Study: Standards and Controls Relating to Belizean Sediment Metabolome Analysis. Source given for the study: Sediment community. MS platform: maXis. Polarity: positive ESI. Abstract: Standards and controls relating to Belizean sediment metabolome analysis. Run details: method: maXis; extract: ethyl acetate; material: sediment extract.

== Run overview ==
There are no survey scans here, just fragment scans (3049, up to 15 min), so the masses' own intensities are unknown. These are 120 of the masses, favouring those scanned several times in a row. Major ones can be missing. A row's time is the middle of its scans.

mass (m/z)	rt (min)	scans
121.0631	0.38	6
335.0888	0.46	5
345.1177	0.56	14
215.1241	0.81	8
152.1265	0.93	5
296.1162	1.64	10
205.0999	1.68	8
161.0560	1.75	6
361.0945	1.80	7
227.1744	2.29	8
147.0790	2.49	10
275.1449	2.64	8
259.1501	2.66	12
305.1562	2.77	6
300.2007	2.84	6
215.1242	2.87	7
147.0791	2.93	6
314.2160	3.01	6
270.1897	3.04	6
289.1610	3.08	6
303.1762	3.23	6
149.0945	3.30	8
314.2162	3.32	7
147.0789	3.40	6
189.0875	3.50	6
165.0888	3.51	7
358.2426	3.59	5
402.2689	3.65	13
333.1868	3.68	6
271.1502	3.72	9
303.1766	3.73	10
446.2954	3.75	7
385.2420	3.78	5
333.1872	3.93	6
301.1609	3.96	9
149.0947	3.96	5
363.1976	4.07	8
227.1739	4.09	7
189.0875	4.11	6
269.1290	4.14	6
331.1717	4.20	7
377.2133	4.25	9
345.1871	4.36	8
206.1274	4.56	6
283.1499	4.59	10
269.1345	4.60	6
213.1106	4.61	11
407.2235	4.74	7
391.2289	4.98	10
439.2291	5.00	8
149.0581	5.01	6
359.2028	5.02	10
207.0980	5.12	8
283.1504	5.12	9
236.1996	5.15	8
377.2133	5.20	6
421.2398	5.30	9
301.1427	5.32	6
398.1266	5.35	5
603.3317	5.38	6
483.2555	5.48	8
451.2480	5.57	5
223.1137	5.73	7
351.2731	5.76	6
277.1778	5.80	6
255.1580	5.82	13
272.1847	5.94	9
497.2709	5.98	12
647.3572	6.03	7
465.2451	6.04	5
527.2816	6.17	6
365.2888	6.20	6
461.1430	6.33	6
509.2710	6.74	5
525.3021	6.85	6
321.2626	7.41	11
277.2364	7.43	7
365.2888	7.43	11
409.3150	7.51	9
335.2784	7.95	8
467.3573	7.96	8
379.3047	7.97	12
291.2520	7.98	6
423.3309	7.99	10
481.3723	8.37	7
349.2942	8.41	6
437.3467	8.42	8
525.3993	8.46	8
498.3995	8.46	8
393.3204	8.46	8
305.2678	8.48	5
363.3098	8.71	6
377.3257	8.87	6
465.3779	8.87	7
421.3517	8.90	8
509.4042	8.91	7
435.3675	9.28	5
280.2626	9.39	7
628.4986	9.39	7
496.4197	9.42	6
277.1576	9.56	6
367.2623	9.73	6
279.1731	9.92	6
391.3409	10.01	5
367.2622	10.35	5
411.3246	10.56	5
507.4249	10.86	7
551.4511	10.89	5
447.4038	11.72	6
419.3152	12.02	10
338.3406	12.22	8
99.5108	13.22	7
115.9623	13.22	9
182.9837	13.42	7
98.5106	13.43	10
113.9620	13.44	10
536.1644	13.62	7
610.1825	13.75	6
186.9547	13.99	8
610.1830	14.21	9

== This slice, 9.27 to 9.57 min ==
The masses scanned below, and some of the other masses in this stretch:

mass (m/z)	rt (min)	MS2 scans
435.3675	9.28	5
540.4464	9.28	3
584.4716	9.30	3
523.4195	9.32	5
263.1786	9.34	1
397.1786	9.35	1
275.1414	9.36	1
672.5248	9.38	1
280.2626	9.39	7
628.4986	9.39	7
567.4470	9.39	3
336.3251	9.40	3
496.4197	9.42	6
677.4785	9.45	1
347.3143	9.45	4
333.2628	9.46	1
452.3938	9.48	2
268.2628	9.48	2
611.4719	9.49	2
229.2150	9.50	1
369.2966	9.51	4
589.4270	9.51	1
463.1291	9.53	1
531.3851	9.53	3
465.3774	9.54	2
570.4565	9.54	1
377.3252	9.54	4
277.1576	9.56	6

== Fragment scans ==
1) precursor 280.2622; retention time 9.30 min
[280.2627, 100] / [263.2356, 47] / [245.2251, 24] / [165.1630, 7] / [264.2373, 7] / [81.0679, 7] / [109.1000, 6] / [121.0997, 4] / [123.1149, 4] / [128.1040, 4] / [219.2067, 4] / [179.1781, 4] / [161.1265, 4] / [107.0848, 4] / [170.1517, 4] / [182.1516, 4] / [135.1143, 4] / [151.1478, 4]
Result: Ion formula C18H34NO+; adduct and structure open.
Peak formulas, by exact mass: 107.0848: C8H11+ (loss of C10H23NO) | 109.1000: C8H13+ (loss of C10H21NO) | 121.0997: C9H13+ (loss of C9H21NO) | 151.1478: C11H19+ (loss of C7H15NO) | 165.1630: C12H21+ (loss of C6H13NO) | 179.1781: C13H23+ (loss of C5H11NO) | 245.2251: C18H29+ (loss of H2O + NH3) | 263.2356: C18H31O+ (loss of NH3) | 280.2627: C18H34NO+ (precursor)

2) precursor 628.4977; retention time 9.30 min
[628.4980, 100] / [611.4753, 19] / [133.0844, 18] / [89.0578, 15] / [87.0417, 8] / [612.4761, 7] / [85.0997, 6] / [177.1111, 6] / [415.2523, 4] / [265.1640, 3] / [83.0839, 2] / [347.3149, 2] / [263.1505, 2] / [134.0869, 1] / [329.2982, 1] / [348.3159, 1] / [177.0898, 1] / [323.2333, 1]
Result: Ion formula C32H70NO10+; adduct and structure open. A better scan would help confirm this.

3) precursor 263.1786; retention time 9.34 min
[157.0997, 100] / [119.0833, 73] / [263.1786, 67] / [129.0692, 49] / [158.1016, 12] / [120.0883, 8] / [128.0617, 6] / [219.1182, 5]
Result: Fragments with one fitting formula: 157.0997 C12H13+, 129.0692 C10H9+.

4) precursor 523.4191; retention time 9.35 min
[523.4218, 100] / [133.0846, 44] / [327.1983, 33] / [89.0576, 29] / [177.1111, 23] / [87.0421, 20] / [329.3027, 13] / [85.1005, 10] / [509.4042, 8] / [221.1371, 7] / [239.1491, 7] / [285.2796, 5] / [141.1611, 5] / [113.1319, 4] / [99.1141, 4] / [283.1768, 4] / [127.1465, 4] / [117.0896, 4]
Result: Fragments with one fitting formula: 113.1319 C8H17+, 85.1005 C6H13+.

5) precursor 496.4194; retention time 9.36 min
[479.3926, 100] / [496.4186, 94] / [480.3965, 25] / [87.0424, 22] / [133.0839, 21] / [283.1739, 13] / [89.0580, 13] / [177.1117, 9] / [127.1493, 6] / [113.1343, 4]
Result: Tentative composition C26H58NO7+. The call may need more than this one scan.
Chance of each structure for C26H54O7 [M+NH4]+: 20% 3,6,9,12,15,18-Hexaoxadotriacontan-1-ol, CCCCCCCCCCCCCCOCCOCCOCCOCCOCCOCCO | 80% other
Peak formulas, by exact mass: 283.1739: C12H27O7+ | 479.3926: C26H55O7+ (loss of NH3) | 496.4186: C26H58NO7+ (precursor)

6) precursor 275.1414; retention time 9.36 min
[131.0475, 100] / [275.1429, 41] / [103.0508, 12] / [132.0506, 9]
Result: Formula candidates: C20H19O+ 0.09.

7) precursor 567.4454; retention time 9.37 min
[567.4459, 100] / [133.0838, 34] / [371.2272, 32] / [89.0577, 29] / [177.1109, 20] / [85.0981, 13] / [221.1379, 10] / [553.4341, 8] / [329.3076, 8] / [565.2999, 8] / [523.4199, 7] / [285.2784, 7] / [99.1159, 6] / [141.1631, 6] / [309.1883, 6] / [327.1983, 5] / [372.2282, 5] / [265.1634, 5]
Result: Tentative composition C30H63O9+. A better scan would help confirm this.

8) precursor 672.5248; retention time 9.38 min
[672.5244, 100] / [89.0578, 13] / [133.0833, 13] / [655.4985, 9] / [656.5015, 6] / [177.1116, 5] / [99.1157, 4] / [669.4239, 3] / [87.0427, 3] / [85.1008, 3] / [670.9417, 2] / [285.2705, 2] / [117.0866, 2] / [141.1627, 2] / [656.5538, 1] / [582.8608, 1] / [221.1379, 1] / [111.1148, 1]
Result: Tentative composition C34H74NO11+. The call may need more than this one scan.

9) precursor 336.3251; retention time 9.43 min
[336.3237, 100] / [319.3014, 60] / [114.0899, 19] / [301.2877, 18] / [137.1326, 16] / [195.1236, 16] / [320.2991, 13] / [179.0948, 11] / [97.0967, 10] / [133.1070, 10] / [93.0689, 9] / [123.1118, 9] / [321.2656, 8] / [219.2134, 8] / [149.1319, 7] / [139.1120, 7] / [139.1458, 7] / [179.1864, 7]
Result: Tentative composition C22H42NO+.

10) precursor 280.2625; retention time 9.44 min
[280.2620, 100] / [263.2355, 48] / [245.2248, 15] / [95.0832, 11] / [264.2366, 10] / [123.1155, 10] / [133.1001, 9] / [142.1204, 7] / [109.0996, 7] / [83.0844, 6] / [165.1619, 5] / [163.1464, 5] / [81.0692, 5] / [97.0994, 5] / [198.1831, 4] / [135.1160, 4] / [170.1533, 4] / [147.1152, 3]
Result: Ion formula C18H34NO+; adduct and structure open.
Peak formulas, by exact mass: 81.0692: C6H9+ (loss of C12H25NO) | 83.0844: C6H11+ (loss of C12H23NO) | 109.0996: C8H13+ (loss of C10H21NO) | 123.1155: C9H15+ (loss of C9H19NO) | 133.1001: C10H13+ | 135.1160: C10H15+ (loss of C8H19NO) | 147.1152: C11H15+ | 163.1464: C12H19+ (loss of C6H15NO) | 165.1619: C12H21+ (loss of C6H13NO) | 170.1533: C10H20NO+ (loss of C8H14) | 198.1831: C12H24NO+ (loss of C6H10) | 245.2248: C18H29+ (loss of H2O + NH3) | 263.2355: C18H31O+ (loss of NH3) | 280.2620: C18H34NO+ (precursor)

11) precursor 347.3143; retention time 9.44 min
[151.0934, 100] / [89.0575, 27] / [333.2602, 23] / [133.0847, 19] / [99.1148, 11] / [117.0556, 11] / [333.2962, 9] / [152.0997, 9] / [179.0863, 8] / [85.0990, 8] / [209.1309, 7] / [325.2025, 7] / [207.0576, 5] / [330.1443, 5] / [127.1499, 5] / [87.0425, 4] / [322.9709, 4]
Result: Ion C20H43O4+, likely [M+H]+ of C20H42O4; structure open. Much of the strong signal is not assigned to this ion.

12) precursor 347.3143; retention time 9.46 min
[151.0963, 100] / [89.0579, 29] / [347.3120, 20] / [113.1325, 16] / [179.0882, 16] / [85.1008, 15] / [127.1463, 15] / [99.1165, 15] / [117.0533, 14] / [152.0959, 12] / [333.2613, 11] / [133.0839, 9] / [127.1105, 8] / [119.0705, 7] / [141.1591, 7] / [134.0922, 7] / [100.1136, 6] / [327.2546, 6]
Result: Ion C20H43O4+, likely [M+H]+ of C20H42O4; structure open. Class: Organooxygen compounds.
Chance of each structure for C20H42O4 [M+H]+: 45% 2-[2-(2-tetradecoxyethoxy)ethoxy]ethanol, CCCCCCCCCCCCCCOCCOCCOCCO | 3% 2-[2-(2-tetradecan-2-yloxyethoxy)ethoxy]ethanol, CCCCCCCCCCCCC(C)OCCOCCOCCO | 52% other
Peak formulas, by exact mass: 85.1008: C6H13+ | 99.1165: C7H15+ | 113.1325: C8H17+ | 117.0533: C5H9O3+ | 127.1105: C8H15O+ | 127.1463: C9H19+ | 151.0963: C6H15O4+ (loss of C14H28) | 347.3120: C20H43O4+ (precursor)

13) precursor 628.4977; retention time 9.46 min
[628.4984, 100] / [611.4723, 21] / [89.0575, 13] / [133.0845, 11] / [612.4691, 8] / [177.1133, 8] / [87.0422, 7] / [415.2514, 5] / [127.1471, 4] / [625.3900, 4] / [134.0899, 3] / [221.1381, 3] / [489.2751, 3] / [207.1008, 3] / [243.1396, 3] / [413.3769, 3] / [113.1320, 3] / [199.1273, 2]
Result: Tentative composition C32H70NO10+.

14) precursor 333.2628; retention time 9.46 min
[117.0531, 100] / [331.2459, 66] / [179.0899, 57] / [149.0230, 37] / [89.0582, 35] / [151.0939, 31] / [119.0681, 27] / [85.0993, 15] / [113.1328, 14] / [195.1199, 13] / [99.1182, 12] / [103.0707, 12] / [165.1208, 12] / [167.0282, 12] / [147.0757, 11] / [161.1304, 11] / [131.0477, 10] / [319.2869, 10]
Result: Tentative composition C18H37O5+.

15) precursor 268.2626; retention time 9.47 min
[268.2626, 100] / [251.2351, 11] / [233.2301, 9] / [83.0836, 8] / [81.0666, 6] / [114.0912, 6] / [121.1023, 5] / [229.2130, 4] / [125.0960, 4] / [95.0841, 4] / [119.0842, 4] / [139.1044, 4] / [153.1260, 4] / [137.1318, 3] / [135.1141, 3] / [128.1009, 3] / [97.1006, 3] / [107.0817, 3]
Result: Tentative composition C17H34NO+.

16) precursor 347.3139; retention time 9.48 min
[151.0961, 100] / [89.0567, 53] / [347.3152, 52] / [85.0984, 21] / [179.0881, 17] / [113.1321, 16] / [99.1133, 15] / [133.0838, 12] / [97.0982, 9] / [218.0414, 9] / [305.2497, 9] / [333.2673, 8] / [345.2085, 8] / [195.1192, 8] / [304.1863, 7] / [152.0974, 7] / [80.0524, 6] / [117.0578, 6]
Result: Ion C20H43O4+, likely [M+H]+ of C20H42O4; structure open.

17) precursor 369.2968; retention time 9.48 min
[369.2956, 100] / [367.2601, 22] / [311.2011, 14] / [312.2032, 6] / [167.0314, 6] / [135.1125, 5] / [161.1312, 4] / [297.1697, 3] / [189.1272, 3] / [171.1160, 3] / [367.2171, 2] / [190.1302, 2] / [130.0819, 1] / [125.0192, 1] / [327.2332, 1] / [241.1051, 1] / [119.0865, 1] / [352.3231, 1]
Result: Elutes with scan 11, and together they fit one molecule, C20H42O4, as [M+H]+ there and [M+Na]+ here. That would make the ion C20H42NaO4+.

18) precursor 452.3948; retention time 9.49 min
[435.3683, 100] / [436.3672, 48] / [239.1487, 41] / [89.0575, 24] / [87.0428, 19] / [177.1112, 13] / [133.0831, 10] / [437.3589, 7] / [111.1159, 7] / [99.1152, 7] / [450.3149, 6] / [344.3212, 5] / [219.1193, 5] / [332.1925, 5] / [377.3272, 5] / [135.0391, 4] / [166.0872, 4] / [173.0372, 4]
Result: Fragments with one fitting formula: 111.1159 C8H15+, 87.0428 C4H7O2+.

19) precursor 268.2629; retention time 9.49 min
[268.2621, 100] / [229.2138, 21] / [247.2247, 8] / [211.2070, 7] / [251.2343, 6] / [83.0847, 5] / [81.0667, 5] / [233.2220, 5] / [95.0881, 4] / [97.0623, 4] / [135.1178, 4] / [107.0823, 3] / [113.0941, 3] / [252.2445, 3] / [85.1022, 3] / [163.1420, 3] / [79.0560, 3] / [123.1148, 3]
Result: Tentative composition C17H34NO+.

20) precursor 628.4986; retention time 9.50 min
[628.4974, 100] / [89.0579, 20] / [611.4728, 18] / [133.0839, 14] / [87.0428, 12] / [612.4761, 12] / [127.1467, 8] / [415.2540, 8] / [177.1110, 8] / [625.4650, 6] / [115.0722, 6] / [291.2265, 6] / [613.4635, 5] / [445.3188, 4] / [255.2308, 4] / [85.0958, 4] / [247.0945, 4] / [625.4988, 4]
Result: Ion C32H70NO10+, likely [M+NH4]+ of C32H66O10; structure open.

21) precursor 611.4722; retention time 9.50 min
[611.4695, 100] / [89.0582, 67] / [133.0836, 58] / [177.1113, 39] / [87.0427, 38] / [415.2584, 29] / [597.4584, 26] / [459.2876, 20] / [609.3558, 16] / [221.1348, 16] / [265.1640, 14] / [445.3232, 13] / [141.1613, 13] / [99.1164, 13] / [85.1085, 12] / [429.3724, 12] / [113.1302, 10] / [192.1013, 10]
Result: Ion C32H67O10+, likely [M+H]+ of C32H66O10; structure open.

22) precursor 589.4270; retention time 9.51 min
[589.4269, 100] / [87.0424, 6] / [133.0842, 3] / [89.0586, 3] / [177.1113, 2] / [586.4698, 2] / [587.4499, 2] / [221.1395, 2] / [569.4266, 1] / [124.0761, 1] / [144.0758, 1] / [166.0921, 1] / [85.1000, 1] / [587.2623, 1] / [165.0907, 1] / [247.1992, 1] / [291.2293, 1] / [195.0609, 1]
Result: Tentative composition C30H62NaO9+. Another ion of the same compound would help confirm this.

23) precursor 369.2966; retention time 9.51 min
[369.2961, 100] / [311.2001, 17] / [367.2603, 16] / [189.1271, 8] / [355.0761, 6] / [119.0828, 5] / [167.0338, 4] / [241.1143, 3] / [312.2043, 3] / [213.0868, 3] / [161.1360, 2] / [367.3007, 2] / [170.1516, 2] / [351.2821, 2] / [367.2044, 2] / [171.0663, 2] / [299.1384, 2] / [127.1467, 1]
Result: Appears at about the same time as scan 11, and together they fit one molecule, C20H42O4, as [M+H]+ there and [M+Na]+ here. So this ion is probably C20H42NaO4+.

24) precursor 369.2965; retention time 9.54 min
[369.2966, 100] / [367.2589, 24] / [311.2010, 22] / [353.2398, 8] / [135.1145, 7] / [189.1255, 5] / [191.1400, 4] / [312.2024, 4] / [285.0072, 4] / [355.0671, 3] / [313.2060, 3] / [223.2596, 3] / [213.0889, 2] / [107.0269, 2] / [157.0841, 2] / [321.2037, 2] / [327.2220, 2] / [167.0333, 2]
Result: Appears at about the same time as scan 11, and together they fit one molecule, C20H42O4, as [M+H]+ there and [M+Na]+ here. The ion is then C20H42NaO4+.

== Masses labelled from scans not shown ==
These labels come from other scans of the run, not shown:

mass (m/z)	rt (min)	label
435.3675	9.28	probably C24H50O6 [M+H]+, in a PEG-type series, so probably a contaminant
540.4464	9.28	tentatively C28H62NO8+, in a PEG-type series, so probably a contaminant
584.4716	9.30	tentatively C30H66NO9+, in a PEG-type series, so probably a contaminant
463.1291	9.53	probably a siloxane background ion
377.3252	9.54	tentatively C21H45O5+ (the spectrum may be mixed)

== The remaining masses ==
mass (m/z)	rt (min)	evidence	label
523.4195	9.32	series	probably an ethoxylated polymer, in a series with steps of C2H4O
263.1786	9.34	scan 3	not assigned
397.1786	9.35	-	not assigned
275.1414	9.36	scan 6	not assigned
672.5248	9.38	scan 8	tentatively C34H74NO11+, in a PEG-type series, so probably a contaminant
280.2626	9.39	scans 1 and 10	C18H34NO+
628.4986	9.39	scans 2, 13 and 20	probably C32H66O10 [M+NH4]+, in a PEG-type series, so probably a contaminant
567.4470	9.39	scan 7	tentatively C30H63O9+, in a PEG-type series, so probably a contaminant
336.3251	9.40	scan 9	tentatively C22H42NO+
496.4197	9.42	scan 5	tentatively C26H58NO7+, in a PEG-type series, so probably a contaminant
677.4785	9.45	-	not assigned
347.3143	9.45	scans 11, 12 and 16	probably C20H42O4 [M+H]+ (the spectrum may be mixed), in a PEG-type series, so probably a contaminant
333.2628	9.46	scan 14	tentatively C18H37O5+
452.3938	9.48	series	probably an ethoxylated polymer, in a series with steps of C2H4O
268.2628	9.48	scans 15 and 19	tentatively C17H34NO+
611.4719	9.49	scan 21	probably C32H66O10 [M+H]+, in a PEG-type series, so probably a contaminant
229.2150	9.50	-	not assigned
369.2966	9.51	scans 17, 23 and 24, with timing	probably [M+Na]+ of the molecule that gives 347.3143 (C20H42O4), in a PEG-type series, so probably a contaminant
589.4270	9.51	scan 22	tentatively C30H62NaO9+, in a PEG-type series, so probably a contaminant
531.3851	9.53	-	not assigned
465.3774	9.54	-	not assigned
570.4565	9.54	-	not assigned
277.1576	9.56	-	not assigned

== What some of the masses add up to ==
- At 9.45 min, 2 masses probably come from one molecule, C20H42O4, in a PEG-type series, so probably a contaminant: 347.3143 [M+H]+ and 369.2966 [M+Na]+.